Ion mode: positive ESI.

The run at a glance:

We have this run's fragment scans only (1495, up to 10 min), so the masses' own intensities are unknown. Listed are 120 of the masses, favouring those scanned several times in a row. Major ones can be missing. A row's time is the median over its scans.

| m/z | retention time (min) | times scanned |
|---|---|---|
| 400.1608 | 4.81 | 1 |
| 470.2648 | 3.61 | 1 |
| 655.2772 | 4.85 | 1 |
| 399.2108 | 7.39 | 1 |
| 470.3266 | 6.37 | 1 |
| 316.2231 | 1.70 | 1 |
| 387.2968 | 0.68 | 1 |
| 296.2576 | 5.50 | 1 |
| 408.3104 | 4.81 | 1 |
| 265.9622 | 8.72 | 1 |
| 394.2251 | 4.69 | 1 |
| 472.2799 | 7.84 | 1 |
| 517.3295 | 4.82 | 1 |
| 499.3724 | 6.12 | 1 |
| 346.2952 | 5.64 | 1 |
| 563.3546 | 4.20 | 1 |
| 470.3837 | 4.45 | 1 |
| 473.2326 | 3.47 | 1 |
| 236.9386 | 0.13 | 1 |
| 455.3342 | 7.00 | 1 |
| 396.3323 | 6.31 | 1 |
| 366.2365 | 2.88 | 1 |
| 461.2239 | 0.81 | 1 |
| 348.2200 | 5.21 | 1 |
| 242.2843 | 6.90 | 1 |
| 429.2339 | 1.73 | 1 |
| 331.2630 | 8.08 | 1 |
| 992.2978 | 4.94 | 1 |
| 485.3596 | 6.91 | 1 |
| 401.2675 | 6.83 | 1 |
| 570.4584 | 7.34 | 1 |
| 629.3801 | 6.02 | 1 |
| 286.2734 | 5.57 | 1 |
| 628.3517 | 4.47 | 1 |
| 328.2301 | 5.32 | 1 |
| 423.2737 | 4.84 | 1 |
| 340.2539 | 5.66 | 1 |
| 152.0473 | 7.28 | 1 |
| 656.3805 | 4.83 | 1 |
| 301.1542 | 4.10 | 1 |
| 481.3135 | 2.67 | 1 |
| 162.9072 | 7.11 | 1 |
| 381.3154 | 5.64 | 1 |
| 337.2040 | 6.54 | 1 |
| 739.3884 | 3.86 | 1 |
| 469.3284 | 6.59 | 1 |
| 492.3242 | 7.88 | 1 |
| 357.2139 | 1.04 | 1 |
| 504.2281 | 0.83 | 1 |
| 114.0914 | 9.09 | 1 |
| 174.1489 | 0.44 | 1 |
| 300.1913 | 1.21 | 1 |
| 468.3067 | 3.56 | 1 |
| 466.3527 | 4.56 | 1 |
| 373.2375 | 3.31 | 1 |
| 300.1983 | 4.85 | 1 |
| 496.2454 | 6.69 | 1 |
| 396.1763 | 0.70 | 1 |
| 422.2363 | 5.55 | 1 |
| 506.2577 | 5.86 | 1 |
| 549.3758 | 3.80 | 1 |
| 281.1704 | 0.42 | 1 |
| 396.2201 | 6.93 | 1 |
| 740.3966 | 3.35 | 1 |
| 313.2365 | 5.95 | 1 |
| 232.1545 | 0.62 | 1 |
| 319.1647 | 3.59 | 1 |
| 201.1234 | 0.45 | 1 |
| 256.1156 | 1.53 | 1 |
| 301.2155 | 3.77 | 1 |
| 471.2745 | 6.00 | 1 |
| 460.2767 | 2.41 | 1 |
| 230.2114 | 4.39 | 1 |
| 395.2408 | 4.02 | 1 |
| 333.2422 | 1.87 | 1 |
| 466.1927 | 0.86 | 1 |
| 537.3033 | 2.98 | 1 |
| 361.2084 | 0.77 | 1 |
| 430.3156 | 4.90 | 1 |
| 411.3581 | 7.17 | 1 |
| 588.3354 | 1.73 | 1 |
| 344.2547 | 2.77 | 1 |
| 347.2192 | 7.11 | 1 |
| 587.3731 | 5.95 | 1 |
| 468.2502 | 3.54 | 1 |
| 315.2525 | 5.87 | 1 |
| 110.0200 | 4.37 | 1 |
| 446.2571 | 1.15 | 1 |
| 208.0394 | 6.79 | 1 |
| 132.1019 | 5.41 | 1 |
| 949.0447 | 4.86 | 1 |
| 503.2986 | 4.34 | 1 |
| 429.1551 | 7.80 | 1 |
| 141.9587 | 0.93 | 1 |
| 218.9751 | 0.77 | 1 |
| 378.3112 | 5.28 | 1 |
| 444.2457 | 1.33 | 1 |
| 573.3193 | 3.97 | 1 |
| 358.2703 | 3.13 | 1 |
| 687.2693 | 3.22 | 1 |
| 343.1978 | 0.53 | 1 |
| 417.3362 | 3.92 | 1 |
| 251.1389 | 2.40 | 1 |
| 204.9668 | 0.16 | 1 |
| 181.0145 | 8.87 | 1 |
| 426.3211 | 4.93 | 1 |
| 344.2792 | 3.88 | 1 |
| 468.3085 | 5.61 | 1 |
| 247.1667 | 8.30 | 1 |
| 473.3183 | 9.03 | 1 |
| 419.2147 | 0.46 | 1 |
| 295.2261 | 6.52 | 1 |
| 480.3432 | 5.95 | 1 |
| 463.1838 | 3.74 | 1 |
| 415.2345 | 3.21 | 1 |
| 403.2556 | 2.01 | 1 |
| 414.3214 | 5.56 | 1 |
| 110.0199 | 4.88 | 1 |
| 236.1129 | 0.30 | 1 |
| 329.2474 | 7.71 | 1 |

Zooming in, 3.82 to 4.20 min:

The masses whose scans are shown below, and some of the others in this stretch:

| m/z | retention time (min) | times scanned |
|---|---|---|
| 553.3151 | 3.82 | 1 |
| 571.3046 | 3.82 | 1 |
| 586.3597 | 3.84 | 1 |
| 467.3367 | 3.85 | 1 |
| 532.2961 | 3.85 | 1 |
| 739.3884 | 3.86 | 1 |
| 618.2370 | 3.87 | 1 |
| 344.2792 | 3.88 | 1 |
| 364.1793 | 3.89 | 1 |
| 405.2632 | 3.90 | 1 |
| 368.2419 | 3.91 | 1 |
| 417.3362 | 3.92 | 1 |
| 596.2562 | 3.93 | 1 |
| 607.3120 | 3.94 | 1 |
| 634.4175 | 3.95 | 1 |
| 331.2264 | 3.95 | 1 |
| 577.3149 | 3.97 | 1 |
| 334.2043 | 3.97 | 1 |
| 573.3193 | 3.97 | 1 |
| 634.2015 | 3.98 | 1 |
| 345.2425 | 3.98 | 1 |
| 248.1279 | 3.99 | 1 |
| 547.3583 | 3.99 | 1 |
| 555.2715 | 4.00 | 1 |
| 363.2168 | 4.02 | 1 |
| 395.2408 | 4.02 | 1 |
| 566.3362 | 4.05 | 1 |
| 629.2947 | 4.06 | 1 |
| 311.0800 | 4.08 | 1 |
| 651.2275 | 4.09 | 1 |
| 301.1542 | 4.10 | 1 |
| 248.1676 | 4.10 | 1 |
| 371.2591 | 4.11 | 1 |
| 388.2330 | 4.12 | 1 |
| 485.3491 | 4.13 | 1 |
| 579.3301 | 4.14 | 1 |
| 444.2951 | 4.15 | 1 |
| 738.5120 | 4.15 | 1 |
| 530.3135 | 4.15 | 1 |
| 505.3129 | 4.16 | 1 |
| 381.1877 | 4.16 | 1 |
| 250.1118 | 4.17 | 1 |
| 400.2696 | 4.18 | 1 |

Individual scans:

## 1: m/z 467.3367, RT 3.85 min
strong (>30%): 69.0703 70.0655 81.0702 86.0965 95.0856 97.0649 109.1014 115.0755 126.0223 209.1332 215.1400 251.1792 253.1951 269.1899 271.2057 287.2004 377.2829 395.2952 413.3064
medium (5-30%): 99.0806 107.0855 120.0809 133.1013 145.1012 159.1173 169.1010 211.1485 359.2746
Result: Losses from the precursor: 3 H2O to 413.3064. Fragments with one fitting formula: 169.1010 C13H13+, 159.1173 C12H15+, 145.1012 C11H13+, 133.1013 C10H13+, 120.0809 C8H10N+, 115.0755 C6H11O2+, 109.1014 C8H13+, 107.0855 C8H11+, 99.0806 C6H11O+, 97.0649 C6H9O+, 95.0856 C7H11+, 86.0965 C5H12N+, 81.0702 C6H9+, 70.0655 C4H8N+, 69.0703 C5H9+. Often a marker: 120.0809 (phenylalanine immonium), 86.0965 (leucine or isoleucine immonium), 70.0655 (proline immonium); isomers are possible.

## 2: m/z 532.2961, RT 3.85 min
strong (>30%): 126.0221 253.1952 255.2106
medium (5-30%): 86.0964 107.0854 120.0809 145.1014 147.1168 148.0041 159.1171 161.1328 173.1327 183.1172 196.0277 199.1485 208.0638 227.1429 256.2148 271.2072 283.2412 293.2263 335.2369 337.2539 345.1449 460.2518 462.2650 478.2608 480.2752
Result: Fragments with one fitting formula: 173.1327 C13H17+, 161.1328 C12H17+, 159.1171 C12H15+, 147.1168 C11H15+, 145.1014 C11H13+, 120.0809 C8H10N+, 107.0854 C8H11+, 86.0964 C5H12N+.

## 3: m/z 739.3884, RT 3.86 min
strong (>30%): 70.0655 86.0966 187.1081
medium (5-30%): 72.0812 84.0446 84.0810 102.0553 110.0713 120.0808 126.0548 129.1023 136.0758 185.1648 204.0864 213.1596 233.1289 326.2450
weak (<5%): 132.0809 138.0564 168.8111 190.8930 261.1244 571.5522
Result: Fragments with one fitting formula: 136.0758 C8H10NO+, 129.1023 C6H13N2O+, 126.0548 C6H8NO2+, 120.0808 C8H10N+, 110.0713 C5H8N3+, 102.0553 C4H8NO2+, 86.0966 C5H12N+, 84.0810 C5H10N+, 84.0446 C4H6NO+, 72.0812 C4H10N+, 70.0655 C4H8N+. Often a marker: 136.0758 (tyrosine immonium), 120.0808 (phenylalanine immonium), 86.0966 (leucine or isoleucine immonium); isomers are possible.

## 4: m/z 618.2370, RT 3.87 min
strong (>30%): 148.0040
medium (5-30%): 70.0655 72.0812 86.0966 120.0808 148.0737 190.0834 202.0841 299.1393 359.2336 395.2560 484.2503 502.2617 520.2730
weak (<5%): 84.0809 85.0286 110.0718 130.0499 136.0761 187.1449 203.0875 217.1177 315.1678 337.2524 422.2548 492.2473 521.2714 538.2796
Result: Tentatively 3-Sulfocholyltaurine, CC(CCC(=O)NCCS(=O)(=O)O)C1CCC2C3C(O)CC4CC(OS(=O)(=O)O)CCC4(C)C3CC(O)C12C or a related isomer (C26H45NO10S2, [M+Na]+). Likely class: Steroids and steroid derivatives.
Ranked candidates for C26H45NO10S2 [M+Na]+: 0.13 3-Sulfocholyltaurine, CC(CCC(=O)NCCS(=O)(=O)O)C1CCC2C3C(O)CC4CC(OS(=O)(=O)O)CCC4(C)C3CC(O)C12C; 0.09 CC(CCC(=O)NCCS(=O)(=O)O)C1CCC2C3C(OS(=O)(=O)O)CC4CC(O)CCC4(C)C3CC(O)C12C; 0.07 CC(CCC(=O)NCCS(=O)(=O)O)C1CCC2C3C(OS(=O)(=O)O)C(O)C4CC(O)CCC4(C)C3CCC12C; 0.71 something else
Peak assignments: 520.2730 C26H43NNaO6S+ (H2O4S lost); 484.2503 C22H39NNaO9+; 202.0841 C10H13NNaO2+; 190.0834 C9H13NNaO2+; 148.0737 C7H11NNaO+; 120.0808 C8H10N+; 86.0966 C5H12N+; 72.0812 C4H10N+; 70.0655 C4H8N+

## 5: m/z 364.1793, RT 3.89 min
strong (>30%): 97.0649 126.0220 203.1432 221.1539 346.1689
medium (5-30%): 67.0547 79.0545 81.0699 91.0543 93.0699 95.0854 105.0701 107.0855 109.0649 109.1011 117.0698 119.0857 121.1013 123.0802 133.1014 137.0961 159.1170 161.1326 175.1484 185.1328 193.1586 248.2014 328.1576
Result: A weak lead: FA 14:2;O2 amide of taurine, C16H29NO6S, [M+H]+.
Peak assignments: 346.1689 C16H28NO5S+ (H2O lost); 328.1576 C16H26NO4S+ (2 H2O lost); 221.1539 C14H21O2+; 203.1432 C14H19O+; 193.1586 C13H21O+; 185.1328 C14H17+; 175.1484 C13H19+; 161.1326 C12H17+; 159.1170 C12H15+; 137.0961 C9H13O+; 133.1014 C10H13+; 126.0220 C2H8NO3S+; 123.0802 C8H11O+; 121.1013 C9H13+; 119.0857 C9H11+; 117.0698 C9H9+; 109.1011 C8H13+; 109.0649 C7H9O+; 107.0855 C8H11+; 105.0701 C8H9+; 97.0649 C6H9O+; 95.0854 C7H11+; 93.0699 C7H9+; 91.0543 C7H7+; 81.0699 C6H9+; 79.0545 C6H7+; 67.0547 C5H7+

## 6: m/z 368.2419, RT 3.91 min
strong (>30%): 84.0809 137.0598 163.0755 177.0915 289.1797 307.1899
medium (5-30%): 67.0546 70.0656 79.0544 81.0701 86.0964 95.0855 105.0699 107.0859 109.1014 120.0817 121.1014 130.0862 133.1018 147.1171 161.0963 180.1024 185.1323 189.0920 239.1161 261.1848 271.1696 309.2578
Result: Ranked ion formulas (unconfirmed): C20H34NO5+ 0.53. Assuming C20H34NO5+: assigned product ions: 307.1899 C18H27O4+, 289.1797 C18H25O3+, 271.1696 C18H23O2+, 261.1848 C17H25O2+, 189.0920 C12H13O2+, 185.1323 C14H17+, 180.1024 C10H14NO2+, 177.0915 C11H13O2+, 163.0755 C10H11O2+, 161.0963 C11H13O+, 147.1171 C11H15+, 137.0598 C8H9O2+, 133.1018 C10H13+, 121.1014 C9H13+, 109.1014 C8H13+, 107.0859 C8H11+, 105.0699 C8H9+, 95.0855 C7H11+, 81.0701 C6H9+, 79.0544 C6H7+, 67.0546 C5H7+.

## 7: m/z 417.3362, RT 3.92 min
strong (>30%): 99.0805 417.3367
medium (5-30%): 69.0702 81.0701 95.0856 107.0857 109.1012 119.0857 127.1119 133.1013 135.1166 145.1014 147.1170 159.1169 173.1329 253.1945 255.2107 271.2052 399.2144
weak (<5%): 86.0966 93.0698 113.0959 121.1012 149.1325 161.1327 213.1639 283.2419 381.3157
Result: Losses from the precursor: 2 H2O to 381.3157. Fragments with one fitting formula: 173.1329 C13H17+, 161.1327 C12H17+, 159.1169 C12H15+, 149.1325 C11H17+, 147.1170 C11H15+, 145.1014 C11H13+, 135.1166 C10H15+, 133.1013 C10H13+, 127.1119 C8H15O+, 121.1012 C9H13+, 119.0857 C9H11+, 113.0959 C7H13O+, 109.1012 C8H13+, 107.0857 C8H11+, 99.0805 C6H11O+, 95.0856 C7H11+, 93.0698 C7H9+, 86.0966 C5H12N+, 81.0701 C6H9+, 69.0702 C5H9+.

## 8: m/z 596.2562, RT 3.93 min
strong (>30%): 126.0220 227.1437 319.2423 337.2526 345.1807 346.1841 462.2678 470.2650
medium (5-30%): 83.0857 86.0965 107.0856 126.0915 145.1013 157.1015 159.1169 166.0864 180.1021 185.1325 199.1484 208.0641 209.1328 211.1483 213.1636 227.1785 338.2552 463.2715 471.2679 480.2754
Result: Ion formula C26H46NO10S2+; adduct and structure open. Likely class: Steroids and steroid derivatives.
Peak assignments: 337.2526 C24H33O+; 319.2423 C24H31+; 227.1437 C16H19O+; 213.1636 C16H21+; 211.1483 C16H19+; 209.1328 C16H17+; 208.0641 C7H14NO4S+; 199.1484 C15H19+; 185.1325 C14H17+; 180.1021 C10H14NO2+; 166.0864 C9H12NO2+; 159.1169 C12H15+; 157.1015 C12H13+; 145.1013 C11H13+; 126.0915 C7H12NO+; 126.0220 C2H8NO3S+; 107.0856 C8H11+; 86.0965 C5H12N+; 83.0857 C6H11+

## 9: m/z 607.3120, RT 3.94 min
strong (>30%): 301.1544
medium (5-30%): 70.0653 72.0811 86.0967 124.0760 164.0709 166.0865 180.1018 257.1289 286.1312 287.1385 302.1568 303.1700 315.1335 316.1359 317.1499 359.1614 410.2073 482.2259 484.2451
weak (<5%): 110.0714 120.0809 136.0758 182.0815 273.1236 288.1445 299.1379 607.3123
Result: C33H43N4O7+; most likely C33H42N4O7 as [M+H]+. No structure assigned. Likely class: Tetrapyrroles and derivatives.
Peak assignments: 607.3123 C33H43N4O7+ precursor; 484.2451 C26H34N3O6+; 410.2073 C23H28N3O4+; 359.1614 C19H23N2O5+; 317.1499 C17H21N2O4+; 315.1335 C17H19N2O4+; 303.1700 C17H23N2O3+; 301.1544 C17H21N2O3+; 287.1385 C16H19N2O3+; 273.1236 C15H17N2O3+; 257.1289 C15H17N2O2+; 180.1018 C10H14NO2+; 166.0865 C9H12NO2+; 164.0709 C9H10NO2+; 136.0758 C8H10NO+; 124.0760 C7H10NO+; 120.0809 C8H10N+; 86.0967 C5H12N+; 72.0811 C4H10N+; 70.0653 C4H8N+

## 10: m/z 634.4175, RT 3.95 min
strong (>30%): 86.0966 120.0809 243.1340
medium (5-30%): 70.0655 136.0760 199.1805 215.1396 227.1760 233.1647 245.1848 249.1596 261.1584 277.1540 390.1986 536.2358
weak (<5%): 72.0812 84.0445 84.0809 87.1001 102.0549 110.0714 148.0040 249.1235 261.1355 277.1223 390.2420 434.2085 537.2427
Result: Best ion formula, uncertain: C33H56N5O7+.
Peak assignments: 390.1986 C15H28N5O7+; 277.1540 C15H21N2O3+; 249.1596 C14H21N2O2+; 243.1340 C11H19N2O4+; 233.1647 C14H21N2O+; 227.1760 C12H23N2O2+; 215.1396 C10H19N2O3+; 199.1805 C11H23N2O+; 136.0760 C8H10NO+; 120.0809 C8H10N+; 86.0966 C5H12N+; 70.0655 C4H8N+

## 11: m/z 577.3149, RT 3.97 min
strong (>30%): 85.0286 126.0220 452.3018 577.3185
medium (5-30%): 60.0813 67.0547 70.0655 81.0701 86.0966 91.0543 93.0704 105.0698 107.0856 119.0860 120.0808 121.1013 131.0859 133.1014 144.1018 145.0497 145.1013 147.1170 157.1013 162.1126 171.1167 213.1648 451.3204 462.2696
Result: Fragments with one fitting formula: 171.1167 C13H15+, 162.1126 C7H16NO3+, 157.1013 C12H13+, 147.1170 C11H15+, 145.1013 C11H13+, 145.0497 C6H9O4+, 144.1018 C7H14NO2+, 133.1014 C10H13+, 131.0859 C10H11+, 121.1013 C9H13+, 120.0808 C8H10N+, 119.0860 C9H11+, 107.0856 C8H11+, 105.0698 C8H9+, 93.0704 C7H9+, 91.0543 C7H7+, 86.0966 C5H12N+, 85.0286 C4H5O2+, 81.0701 C6H9+, 70.0655 C4H8N+, 67.0547 C5H7+, 60.0813 C3H10N+. Often a marker: 86.0966 (leucine or isoleucine immonium), 85.0286 (the acylcarnitine marker), 70.0655 (proline immonium); isomers are possible.

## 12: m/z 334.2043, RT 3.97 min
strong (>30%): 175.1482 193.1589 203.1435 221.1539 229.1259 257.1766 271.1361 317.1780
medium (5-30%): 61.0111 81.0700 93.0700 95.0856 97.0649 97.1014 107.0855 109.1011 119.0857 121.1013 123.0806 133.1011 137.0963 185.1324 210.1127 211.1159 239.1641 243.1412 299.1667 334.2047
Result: C16H32NO4S+; most likely C16H28O4S as [M+NH4]+. No structure assigned.
Peak assignments: 334.2047 C16H32NO4S+ precursor; 317.1780 C16H29O4S+ (NH3 lost); 299.1667 C16H27O3S+ (H2O + NH3 lost); 271.1361 C14H23O3S+; 243.1412 C13H23O2S+ (C3H9NO2 lost); 239.1641 C14H23O3+; 229.1259 C12H21O2S+; 221.1539 C14H21O2+; 203.1435 C14H19O+; 193.1589 C13H21O+; 185.1324 C14H17+; 175.1482 C13H19+; 137.0963 C9H13O+; 133.1011 C10H13+; 123.0806 C8H11O+; 121.1013 C9H13+; 119.0857 C9H11+; 109.1011 C8H13+; 107.0855 C8H11+; 97.1014 C7H13+; 97.0649 C6H9O+; 95.0856 C7H11+; 93.0700 C7H9+; 81.0700 C6H9+; 61.0111 C2H5S+

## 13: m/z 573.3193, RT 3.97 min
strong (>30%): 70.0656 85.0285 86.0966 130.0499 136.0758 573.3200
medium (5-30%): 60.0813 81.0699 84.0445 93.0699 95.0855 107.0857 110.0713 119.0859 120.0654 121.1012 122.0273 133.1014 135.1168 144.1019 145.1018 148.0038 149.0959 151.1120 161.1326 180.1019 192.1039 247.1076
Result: Fragments with one fitting formula: 161.1326 C12H17+, 151.1120 C10H15O+, 145.1018 C11H13+, 144.1019 C7H14NO2+, 136.0758 C8H10NO+, 135.1168 C10H15+, 133.1014 C10H13+, 130.0499 C5H8NO3+, 121.1012 C9H13+, 120.0654 C4H10NO3+, 119.0859 C9H11+, 110.0713 C5H8N3+, 107.0857 C8H11+, 95.0855 C7H11+, 93.0699 C7H9+, 86.0966 C5H12N+, 85.0285 C4H5O2+, 84.0445 C4H6NO+, 81.0699 C6H9+, 70.0656 C4H8N+, 60.0813 C3H10N+. Often a marker: 136.0758 (tyrosine immonium), 86.0966 (leucine or isoleucine immonium), 85.0285 (the acylcarnitine marker); isomers are possible.

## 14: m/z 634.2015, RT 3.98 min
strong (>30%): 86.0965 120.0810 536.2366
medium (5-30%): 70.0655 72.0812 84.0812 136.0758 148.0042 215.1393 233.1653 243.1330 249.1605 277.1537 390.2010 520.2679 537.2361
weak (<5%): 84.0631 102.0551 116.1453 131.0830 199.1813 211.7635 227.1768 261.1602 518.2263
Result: Fragments with one fitting formula: 136.0758 C8H10NO+, 120.0810 C8H10N+, 86.0965 C5H12N+, 84.0812 C5H10N+, 72.0812 C4H10N+, 70.0655 C4H8N+. Often a marker: 136.0758 (tyrosine immonium), 120.0810 (phenylalanine immonium), 86.0965 (leucine or isoleucine immonium); isomers are possible.

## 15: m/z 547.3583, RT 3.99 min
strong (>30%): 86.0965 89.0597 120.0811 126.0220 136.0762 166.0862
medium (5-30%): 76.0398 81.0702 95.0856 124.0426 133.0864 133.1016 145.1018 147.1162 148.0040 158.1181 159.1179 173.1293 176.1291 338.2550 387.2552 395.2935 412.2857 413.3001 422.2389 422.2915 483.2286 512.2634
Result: Ranked ion formulas (unconfirmed): C27H51N2O9+ 0.50. Assuming C27H51N2O9+: assigned ions: 422.2915 C24H40NO5+, 422.2389 C19H36NO9+, 413.3001 C22H41N2O5+, 412.2857 C26H38NO3+, 338.2550 C16H36NO6+, 176.1291 C8H18NO3+, 173.1293 C8H17N2O2+, 166.0862 C9H12NO2+, 159.1179 C12H15+, 158.1181 C8H16NO2+, 147.1162 C11H15+, 145.1018 C11H13+, 136.0762 C8H10NO+, 133.1016 C10H13+, 133.0864 C6H13O3+, 120.0811 C8H10N+, 95.0856 C7H11+, 89.0597 C4H9O2+, 86.0965 C5H12N+, 81.0702 C6H9+, 76.0398 C2H6NO2+.

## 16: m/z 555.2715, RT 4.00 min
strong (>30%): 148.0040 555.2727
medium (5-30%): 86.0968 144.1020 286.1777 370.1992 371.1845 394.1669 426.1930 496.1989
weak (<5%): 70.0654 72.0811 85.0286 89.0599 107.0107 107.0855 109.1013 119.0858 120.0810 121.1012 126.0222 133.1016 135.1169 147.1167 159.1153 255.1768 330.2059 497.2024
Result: Losses from the precursor: C3H9N to 496.1989. Fragments with one fitting formula: 144.1020 C7H14NO2+, 86.0968 C5H12N+.

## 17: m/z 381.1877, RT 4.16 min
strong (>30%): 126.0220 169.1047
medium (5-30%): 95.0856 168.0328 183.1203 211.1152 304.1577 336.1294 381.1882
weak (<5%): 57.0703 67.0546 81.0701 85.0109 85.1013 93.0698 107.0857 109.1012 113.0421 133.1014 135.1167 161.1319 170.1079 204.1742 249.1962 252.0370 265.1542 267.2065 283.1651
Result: Losses from the precursor: C2H7N to 336.1294. Fragments with one fitting formula: 95.0856 C7H11+. Ranked ion formulas (unconfirmed): C16H33N2O4S2+ 0.29.

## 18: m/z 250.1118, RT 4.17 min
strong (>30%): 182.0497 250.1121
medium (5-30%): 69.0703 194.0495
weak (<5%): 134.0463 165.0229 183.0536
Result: [M+H]+ of C11H15N5S; best candidate, uncertain: N-(3-methylbut-2-enyl)-2-methylsulfanyl-7H-purin-6-amine, CSc1nc(NCC=C(C)C)c2[nH]cnc2n1.
Ranked candidates for C11H15N5S [M+H]+: 0.62 N-(3-methylbut-2-enyl)-2-methylsulfanyl-7H-purin-6-amine, CSc1nc(NCC=C(C)C)c2[nH]cnc2n1; 0.38 something else
Peak assignments: 250.1121 C11H16N5S+ precursor; 194.0495 C7H8N5S+ (C4H8 lost); 182.0497 C6H8N5S+ (C5H8 lost); 69.0703 C5H9+

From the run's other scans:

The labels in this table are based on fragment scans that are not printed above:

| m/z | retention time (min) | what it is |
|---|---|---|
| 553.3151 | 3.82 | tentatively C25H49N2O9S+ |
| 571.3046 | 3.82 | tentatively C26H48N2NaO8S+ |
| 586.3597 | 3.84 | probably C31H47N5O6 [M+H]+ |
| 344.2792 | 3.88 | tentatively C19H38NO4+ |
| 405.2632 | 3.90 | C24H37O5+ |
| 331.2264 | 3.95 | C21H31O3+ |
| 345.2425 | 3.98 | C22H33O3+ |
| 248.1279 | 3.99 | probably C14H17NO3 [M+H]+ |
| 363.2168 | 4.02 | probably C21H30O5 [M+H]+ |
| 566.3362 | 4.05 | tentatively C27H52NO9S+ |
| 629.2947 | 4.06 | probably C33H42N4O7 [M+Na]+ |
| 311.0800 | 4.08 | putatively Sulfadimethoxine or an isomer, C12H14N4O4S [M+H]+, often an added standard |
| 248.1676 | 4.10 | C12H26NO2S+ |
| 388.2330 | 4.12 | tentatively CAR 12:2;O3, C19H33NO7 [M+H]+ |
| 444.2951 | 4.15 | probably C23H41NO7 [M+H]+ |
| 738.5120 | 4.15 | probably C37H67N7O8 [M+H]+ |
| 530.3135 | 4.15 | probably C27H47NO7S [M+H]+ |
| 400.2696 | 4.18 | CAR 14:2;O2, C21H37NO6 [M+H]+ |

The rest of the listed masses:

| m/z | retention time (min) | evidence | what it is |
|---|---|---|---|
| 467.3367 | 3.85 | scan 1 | unknown |
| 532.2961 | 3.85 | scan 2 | unknown |
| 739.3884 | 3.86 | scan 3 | unknown |
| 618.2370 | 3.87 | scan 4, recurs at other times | tentatively 3-Sulfocholyltaurine or an isomer, C26H45NO10S2 [M+Na]+ (perhaps background, or a peak's tail) |
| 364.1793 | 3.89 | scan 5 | tentatively FA 14:2;O2 amide of taurine, C16H29NO6S [M+H]+ |
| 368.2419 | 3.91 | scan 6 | unknown |
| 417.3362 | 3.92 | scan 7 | unknown |
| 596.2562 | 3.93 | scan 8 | C26H46NO10S2+ |
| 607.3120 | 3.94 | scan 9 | probably C33H42N4O7 [M+H]+ |
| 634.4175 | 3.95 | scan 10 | tentatively C33H56N5O7+ |
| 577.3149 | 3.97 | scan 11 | unknown |
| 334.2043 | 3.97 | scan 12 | probably C16H28O4S [M+NH4]+ |
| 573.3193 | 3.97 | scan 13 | unknown |
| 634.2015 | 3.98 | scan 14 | unknown |
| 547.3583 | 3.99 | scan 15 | unknown |
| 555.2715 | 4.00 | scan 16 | unknown |
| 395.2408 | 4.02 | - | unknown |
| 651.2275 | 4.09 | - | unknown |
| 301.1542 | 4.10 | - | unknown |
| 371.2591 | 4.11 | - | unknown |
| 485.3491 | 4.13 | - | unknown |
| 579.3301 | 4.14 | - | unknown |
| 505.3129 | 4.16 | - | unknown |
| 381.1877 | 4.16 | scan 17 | unknown |
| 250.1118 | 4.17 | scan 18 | tentatively N-(3-methylbut-2-enyl)-2-methylsulfanyl-7H-purin-6-amine, C11H15N5S [M+H]+ |